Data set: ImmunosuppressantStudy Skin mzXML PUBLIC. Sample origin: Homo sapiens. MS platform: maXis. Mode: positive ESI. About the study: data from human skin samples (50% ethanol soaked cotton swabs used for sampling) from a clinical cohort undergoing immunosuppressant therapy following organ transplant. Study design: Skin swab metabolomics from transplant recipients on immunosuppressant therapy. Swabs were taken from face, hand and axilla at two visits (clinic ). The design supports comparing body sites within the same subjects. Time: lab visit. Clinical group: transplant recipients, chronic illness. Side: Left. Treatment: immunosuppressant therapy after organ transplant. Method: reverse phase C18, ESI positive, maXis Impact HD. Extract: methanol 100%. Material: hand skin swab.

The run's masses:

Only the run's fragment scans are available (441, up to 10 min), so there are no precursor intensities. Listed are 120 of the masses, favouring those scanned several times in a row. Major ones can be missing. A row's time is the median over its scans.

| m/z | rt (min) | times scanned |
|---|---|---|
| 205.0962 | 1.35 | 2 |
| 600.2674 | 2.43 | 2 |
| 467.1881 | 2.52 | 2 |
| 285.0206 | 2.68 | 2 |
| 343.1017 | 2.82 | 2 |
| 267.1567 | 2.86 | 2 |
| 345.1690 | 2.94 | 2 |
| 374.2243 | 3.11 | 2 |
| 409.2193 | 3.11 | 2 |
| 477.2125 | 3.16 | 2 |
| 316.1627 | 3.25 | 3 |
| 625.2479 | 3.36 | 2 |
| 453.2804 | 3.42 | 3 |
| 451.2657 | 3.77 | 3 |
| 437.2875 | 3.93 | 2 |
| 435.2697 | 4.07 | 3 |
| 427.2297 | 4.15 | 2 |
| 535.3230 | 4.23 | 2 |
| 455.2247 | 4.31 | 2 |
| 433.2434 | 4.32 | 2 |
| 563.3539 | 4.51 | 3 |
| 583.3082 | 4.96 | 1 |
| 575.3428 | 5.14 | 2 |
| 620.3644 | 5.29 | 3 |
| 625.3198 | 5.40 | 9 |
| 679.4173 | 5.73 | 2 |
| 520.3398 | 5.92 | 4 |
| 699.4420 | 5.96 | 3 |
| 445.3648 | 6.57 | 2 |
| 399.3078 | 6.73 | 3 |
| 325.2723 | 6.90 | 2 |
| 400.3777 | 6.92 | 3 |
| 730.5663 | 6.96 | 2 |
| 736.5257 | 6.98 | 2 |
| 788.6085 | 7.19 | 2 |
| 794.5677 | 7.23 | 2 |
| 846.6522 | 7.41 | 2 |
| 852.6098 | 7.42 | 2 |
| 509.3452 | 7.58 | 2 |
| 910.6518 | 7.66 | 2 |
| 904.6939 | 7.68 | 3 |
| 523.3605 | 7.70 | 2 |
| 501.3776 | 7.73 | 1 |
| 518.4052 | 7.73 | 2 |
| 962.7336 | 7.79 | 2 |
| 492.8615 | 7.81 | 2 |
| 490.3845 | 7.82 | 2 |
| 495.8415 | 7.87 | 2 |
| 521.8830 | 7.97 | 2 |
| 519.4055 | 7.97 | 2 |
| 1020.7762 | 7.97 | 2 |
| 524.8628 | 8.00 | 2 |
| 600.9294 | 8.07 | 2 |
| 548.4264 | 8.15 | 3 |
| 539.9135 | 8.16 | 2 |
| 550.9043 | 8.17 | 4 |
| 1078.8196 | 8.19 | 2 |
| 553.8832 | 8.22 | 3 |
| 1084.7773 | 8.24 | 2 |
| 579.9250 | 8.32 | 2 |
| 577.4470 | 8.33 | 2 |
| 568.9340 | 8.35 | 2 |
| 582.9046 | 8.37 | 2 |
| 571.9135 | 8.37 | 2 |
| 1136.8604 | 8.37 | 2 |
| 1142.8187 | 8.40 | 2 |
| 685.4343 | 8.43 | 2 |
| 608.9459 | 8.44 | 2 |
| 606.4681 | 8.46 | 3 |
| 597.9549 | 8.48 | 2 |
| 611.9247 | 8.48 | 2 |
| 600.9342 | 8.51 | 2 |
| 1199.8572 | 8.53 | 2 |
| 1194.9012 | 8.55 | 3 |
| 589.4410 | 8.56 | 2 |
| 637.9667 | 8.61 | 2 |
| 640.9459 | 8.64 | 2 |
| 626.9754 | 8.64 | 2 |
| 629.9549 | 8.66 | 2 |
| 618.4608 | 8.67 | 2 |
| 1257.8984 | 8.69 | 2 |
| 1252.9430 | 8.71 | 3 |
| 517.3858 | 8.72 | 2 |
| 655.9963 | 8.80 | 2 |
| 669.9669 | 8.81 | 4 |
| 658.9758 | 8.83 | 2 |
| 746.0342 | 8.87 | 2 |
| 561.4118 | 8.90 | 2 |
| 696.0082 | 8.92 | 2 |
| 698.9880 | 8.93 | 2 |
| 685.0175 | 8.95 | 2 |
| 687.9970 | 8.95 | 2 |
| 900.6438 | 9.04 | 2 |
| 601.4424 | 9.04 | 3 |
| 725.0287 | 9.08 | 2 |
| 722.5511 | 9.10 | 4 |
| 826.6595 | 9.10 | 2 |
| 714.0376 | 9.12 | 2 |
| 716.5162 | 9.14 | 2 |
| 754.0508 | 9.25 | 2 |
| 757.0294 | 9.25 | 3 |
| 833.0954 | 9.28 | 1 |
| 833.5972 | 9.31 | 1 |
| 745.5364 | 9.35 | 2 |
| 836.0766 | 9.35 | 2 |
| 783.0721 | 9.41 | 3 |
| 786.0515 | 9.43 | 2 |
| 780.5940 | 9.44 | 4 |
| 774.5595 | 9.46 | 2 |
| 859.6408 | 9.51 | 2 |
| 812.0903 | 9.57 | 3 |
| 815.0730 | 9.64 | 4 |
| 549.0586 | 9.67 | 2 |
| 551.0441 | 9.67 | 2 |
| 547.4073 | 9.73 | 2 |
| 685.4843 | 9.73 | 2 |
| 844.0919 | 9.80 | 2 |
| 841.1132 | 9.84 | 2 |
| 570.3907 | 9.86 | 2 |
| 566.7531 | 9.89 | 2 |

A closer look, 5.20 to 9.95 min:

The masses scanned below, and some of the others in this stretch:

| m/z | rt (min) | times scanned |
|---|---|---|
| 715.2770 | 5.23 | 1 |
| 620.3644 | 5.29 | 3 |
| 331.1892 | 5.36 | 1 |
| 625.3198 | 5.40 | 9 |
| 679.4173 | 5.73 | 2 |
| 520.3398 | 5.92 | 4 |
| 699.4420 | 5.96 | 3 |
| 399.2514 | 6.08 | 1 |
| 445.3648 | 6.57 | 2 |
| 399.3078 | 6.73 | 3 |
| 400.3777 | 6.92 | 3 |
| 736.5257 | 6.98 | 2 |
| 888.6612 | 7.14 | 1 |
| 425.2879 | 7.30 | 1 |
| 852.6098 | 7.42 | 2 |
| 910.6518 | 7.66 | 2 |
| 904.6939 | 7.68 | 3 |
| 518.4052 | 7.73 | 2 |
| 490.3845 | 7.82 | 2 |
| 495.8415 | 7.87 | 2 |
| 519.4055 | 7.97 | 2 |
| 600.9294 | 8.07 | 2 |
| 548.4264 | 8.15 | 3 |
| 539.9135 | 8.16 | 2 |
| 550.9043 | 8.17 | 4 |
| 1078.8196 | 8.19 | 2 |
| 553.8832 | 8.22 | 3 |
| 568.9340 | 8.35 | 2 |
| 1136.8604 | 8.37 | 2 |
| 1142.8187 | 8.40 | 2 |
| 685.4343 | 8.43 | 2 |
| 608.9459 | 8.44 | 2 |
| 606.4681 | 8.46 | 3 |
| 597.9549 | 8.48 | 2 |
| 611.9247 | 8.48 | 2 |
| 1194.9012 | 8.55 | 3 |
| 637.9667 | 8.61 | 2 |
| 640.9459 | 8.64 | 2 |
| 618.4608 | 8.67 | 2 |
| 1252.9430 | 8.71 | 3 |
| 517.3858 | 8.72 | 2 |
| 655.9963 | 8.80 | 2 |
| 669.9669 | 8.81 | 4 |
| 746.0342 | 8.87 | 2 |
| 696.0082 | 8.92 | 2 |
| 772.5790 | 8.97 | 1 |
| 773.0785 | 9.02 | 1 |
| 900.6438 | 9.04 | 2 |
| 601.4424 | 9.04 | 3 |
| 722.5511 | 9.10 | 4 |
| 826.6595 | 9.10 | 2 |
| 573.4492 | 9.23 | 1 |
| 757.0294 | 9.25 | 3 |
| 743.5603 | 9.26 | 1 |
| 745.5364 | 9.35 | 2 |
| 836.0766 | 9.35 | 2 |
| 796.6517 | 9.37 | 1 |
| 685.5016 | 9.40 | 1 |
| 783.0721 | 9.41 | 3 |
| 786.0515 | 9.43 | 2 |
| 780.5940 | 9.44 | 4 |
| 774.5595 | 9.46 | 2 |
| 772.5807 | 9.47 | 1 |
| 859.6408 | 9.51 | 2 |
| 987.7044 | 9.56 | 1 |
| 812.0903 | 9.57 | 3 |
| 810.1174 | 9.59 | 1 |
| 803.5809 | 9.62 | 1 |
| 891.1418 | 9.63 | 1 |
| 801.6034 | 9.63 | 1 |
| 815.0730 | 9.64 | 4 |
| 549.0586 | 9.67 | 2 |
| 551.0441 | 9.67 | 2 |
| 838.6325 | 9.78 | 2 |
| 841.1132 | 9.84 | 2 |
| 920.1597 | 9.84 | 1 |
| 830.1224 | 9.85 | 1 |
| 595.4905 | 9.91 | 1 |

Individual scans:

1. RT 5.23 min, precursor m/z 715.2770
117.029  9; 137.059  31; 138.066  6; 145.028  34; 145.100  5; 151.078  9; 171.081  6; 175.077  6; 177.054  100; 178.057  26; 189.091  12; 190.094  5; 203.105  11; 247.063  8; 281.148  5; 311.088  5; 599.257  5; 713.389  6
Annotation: Best ion formula, uncertain: C40H43O12+. A better scan would help confirm this.
Peaks:
  137.059 C8H9O2+
  145.028 C9H5O2+
  171.081 C12H11O+
  177.054 C10H9O3+
  189.091 C12H13O2+
Chance of each structure for C40H42O12 [M+H]+:
  0.24 COc1cc(C=CC(=O)OCC(Cc2ccc(O)c(OC)c2)C(COC(=O)C=Cc2ccc(O)c(OC)c2)Cc2ccc(O)c(OC)c2)ccc1O
  0.15 COc1ccc(C=CC(=O)OCC(Cc2ccc(O)c(OC)c2)C(COC(=O)C=Cc2ccc(O)c(OC)c2)Cc2ccc(O)c(OC)c2)cc1O
  0.61 something else

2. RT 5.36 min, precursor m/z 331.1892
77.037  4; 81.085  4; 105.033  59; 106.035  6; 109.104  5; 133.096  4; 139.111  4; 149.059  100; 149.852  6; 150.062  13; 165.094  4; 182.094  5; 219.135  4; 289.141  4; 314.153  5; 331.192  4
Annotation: Tentatively 2-(2-heptoxyethoxy)ethyl benzoate, CCCCCCCOCCOCCOC(=O)c1ccccc1 (C18H28O4, [M+Na]+).
Peaks:
  105.033 C7H5O+
  139.111 C9H15O+
  149.059 C9H9O2+
  219.135 C12H20NaO2+
  289.141 C15H22NaO4+ (C3H6 lost)
Chance of each structure for C18H28O4 [M+Na]+:
  0.55 2-(2-heptoxyethoxy)ethyl benzoate, CCCCCCCOCCOCCOC(=O)c1ccccc1
  0.45 something else

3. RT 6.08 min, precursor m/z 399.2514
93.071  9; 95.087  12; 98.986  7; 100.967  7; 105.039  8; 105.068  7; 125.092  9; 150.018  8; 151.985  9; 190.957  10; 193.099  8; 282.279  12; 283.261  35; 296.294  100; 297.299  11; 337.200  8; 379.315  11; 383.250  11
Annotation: Best ion formula, uncertain: C18H40O7P+. A better scan would help confirm this.

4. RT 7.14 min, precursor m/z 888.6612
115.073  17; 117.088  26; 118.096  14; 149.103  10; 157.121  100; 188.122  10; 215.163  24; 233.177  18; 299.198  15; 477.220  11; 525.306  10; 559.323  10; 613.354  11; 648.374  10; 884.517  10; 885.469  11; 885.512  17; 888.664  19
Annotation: No confident formula. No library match.

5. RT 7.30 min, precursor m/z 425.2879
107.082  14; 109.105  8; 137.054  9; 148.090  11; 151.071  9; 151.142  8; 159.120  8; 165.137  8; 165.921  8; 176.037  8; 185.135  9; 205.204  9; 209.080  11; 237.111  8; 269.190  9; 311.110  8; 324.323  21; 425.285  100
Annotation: No confident formula. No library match.

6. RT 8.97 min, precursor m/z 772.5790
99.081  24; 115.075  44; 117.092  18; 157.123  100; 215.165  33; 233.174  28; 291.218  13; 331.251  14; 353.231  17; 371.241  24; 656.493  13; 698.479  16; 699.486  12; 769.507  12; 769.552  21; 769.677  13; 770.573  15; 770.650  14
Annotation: Fragments with one fitting formula: 157.123 C9H17O2+, 117.092 C6H13O2+, 99.081 C6H11O+. No confident formula. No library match.

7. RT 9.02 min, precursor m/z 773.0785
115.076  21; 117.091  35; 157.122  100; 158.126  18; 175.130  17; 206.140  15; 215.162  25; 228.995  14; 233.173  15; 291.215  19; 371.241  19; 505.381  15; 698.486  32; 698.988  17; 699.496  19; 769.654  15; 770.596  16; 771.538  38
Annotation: Fragments with one fitting formula: 115.076 C6H11O2+. No confident formula. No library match.

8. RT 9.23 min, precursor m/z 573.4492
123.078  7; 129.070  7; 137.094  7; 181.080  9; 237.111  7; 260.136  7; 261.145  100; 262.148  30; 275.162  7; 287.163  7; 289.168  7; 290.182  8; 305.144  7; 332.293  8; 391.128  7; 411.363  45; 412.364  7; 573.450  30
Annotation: Best ion formula, uncertain: C36H61O5+. A better scan would help confirm this. Much of the strong signal is not assigned to this ion.

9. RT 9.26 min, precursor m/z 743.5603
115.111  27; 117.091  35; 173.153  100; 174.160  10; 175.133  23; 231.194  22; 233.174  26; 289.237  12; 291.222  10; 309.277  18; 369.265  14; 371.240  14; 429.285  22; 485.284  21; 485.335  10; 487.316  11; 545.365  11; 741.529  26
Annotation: Fragments with one fitting formula: 174.160 C8H20N3O+. No confident formula. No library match.

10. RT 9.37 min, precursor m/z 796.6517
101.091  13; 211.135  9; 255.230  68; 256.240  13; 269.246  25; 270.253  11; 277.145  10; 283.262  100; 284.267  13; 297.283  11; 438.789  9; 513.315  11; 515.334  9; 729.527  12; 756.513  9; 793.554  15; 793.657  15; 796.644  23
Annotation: No confident formula. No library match.

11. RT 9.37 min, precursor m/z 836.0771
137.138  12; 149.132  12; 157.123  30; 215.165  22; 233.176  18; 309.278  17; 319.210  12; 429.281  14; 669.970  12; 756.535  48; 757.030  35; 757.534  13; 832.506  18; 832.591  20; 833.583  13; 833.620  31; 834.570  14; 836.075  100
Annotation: Fragments with one fitting formula: 157.123 C9H17O2+, 149.132 C11H17+. No confident formula. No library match.

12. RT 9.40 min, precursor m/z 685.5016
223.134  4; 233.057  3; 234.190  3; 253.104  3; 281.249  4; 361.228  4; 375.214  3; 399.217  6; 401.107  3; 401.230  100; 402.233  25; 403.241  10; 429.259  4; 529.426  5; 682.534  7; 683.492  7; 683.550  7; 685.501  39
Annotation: Best ion formula, uncertain: C40H70NaO7+.
Peaks:
  281.249 C18H33O2+
  399.217 C22H32NaO5+
  401.230 C22H34NaO5+
  685.501 C40H70NaO7+ precursor

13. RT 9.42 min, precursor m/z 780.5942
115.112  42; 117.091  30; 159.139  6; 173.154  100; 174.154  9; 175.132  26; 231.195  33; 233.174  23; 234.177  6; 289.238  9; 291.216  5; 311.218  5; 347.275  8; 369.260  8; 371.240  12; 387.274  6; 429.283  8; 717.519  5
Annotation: Fragments with one fitting formula: 159.139 C9H19O2+, 115.112 C7H15O+. No confident formula. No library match.

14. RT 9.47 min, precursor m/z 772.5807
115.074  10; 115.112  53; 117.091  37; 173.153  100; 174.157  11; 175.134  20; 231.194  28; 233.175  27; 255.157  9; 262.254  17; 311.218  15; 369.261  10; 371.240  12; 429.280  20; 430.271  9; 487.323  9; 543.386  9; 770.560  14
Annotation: Fragments with one fitting formula: 117.091 C6H13O2+. No confident formula. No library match.

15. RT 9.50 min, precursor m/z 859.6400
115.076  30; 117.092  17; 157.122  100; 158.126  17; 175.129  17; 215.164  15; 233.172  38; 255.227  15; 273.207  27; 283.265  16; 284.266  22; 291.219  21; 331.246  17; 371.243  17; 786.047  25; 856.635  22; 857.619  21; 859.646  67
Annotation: Fragments with one fitting formula: 117.092 C6H13O2+, 115.076 C6H11O2+. No confident formula. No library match.

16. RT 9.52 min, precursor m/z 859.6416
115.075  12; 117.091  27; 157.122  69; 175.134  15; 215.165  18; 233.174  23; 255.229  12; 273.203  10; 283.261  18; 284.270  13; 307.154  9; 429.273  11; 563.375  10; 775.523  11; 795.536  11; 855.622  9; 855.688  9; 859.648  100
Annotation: Best ion formula, uncertain: C46H92NaO12+. Another ion of the same compound would help confirm this.
Peaks:
  115.075 C6H11O2+
  117.091 C6H13O2+
  157.122 C9H17O2+
  175.134 C9H19O3+
  215.165 C12H23O3+
  233.174 C12H25O4+
  563.375 C27H56NaO10+
  859.648 C46H92NaO12+ precursor

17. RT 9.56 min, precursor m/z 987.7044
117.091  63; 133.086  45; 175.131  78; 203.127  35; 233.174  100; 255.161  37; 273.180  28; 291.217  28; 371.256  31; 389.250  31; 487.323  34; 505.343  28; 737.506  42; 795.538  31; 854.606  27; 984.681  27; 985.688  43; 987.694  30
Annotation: Fragments with one fitting formula: 133.086 C6H13O3+. No confident formula. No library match.

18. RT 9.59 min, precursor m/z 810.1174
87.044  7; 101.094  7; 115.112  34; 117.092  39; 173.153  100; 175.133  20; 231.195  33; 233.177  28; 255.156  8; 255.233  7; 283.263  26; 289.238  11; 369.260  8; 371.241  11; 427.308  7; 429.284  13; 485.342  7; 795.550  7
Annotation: Fragments with one fitting formula: 117.092 C6H13O2+, 115.112 C7H15O+, 87.044 C4H7O2+. No confident formula. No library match.

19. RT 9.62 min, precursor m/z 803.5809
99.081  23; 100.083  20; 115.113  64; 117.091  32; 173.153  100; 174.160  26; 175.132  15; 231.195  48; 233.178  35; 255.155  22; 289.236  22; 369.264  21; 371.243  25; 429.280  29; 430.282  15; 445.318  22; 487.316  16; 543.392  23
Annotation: Fragments with one fitting formula: 174.160 C8H20N3O+, 115.113 C7H15O+. No confident formula. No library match.

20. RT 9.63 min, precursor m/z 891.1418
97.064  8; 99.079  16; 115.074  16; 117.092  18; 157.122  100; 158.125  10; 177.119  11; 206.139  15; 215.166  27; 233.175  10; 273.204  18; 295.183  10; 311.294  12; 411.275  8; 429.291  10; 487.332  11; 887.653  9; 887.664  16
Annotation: Fragments with one fitting formula: 117.092 C6H13O2+. No confident formula. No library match.

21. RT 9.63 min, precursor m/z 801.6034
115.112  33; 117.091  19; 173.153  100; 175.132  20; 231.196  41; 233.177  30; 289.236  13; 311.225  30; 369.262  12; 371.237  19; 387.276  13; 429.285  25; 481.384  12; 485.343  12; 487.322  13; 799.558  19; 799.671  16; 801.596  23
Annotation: No confident formula. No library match.

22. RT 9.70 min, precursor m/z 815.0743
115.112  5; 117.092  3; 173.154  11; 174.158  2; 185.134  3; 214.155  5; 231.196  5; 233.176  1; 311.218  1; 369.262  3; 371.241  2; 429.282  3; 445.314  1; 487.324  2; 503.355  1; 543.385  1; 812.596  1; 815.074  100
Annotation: Fragments with one fitting formula: 117.092 C6H13O2+, 115.112 C7H15O+. No confident formula. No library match.

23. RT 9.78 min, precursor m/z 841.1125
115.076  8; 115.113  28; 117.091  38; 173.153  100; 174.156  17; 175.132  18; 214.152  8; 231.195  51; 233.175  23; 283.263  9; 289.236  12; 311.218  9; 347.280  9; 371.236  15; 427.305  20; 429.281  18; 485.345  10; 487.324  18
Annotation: Fragments with one fitting formula: 115.113 C7H15O+, 115.076 C6H11O2+. No confident formula. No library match.

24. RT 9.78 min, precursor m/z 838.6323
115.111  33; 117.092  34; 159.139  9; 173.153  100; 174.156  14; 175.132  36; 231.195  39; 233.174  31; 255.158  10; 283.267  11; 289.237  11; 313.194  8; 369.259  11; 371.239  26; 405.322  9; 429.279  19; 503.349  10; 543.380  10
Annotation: Fragments with one fitting formula: 159.139 C9H19O2+, 117.092 C6H13O2+. No confident formula. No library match.

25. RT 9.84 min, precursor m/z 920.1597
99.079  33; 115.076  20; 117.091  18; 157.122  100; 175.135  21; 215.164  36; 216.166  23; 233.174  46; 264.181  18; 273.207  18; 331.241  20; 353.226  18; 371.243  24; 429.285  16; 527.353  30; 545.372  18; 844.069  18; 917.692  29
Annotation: Fragments with one fitting formula: 115.076 C6H11O2+. No confident formula. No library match.

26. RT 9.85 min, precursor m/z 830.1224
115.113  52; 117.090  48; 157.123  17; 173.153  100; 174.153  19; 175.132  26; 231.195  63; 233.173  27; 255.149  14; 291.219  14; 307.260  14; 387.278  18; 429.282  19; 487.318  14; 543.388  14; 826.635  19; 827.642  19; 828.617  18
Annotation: Fragments with one fitting formula: 157.123 C9H17O2+, 115.113 C7H15O+. No confident formula. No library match.

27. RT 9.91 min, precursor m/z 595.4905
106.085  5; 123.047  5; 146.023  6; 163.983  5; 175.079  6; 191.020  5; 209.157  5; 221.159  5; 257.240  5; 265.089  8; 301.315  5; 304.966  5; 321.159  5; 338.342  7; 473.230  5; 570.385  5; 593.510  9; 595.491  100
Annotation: Best ion formula, uncertain: C34H68NaO6+. Another ion of the same compound would help confirm this.

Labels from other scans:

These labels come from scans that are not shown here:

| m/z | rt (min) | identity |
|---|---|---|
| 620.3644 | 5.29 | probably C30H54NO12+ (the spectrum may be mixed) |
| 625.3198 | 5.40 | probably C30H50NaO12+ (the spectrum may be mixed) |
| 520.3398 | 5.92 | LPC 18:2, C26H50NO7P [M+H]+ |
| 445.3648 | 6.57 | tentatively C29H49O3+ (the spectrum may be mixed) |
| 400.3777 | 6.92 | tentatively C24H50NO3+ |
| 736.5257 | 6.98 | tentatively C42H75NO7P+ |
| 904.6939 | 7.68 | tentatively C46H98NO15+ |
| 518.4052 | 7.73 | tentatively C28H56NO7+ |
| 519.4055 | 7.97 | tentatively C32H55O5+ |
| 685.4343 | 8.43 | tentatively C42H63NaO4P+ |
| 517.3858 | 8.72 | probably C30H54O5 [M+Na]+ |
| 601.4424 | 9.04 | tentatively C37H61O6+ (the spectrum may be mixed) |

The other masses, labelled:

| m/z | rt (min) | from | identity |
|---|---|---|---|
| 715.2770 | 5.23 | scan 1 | tentatively C40H43O12+ |
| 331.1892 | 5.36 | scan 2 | tentatively 2-(2-heptoxyethoxy)ethyl benzoate, C18H28O4 [M+Na]+, usually a lab contaminant |
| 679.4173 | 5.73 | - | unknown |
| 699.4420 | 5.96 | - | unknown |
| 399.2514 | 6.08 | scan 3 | tentatively C18H40O7P+ |
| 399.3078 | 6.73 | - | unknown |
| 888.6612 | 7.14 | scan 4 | unknown |
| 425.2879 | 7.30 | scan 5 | unknown |
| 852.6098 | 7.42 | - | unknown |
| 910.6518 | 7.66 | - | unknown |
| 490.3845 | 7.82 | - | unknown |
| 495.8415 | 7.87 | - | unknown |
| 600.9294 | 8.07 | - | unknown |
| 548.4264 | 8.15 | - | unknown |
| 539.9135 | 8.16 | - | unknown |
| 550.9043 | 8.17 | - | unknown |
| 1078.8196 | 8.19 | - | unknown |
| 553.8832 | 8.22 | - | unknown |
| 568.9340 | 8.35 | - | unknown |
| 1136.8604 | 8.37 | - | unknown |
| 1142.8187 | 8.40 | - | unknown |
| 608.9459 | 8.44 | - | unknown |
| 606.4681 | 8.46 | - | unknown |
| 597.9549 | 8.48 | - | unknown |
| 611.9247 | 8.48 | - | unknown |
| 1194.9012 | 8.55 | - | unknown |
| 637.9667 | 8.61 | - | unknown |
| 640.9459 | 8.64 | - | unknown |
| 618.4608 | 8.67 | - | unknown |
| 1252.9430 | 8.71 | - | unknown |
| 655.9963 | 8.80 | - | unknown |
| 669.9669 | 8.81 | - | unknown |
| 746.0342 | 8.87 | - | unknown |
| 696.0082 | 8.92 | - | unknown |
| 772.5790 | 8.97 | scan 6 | unknown |
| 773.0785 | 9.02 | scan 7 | unknown |
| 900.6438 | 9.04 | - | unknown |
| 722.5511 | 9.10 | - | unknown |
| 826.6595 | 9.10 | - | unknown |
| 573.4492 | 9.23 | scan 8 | tentatively C36H61O5+ (the spectrum may be mixed) |
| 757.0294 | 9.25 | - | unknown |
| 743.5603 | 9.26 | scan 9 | unknown |
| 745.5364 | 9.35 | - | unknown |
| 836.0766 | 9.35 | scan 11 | unknown |
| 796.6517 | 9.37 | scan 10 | unknown |
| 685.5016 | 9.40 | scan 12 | tentatively C40H70NaO7+ |
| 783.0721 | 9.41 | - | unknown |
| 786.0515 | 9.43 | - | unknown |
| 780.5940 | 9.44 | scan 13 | unknown |
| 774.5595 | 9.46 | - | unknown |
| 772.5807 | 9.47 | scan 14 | unknown |
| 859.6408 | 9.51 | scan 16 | tentatively C46H92NaO12+ |
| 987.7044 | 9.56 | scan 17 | unknown |
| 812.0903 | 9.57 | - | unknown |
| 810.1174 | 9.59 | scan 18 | unknown |
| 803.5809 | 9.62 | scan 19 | unknown |
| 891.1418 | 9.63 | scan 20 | unknown |
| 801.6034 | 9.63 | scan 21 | unknown |
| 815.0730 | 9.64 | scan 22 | unknown |
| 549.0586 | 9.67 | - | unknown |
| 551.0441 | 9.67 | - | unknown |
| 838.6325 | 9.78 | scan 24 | unknown |
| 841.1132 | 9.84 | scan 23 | unknown |
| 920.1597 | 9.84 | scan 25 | unknown |
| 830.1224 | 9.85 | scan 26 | unknown |
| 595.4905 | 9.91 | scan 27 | tentatively C34H68NaO6+ |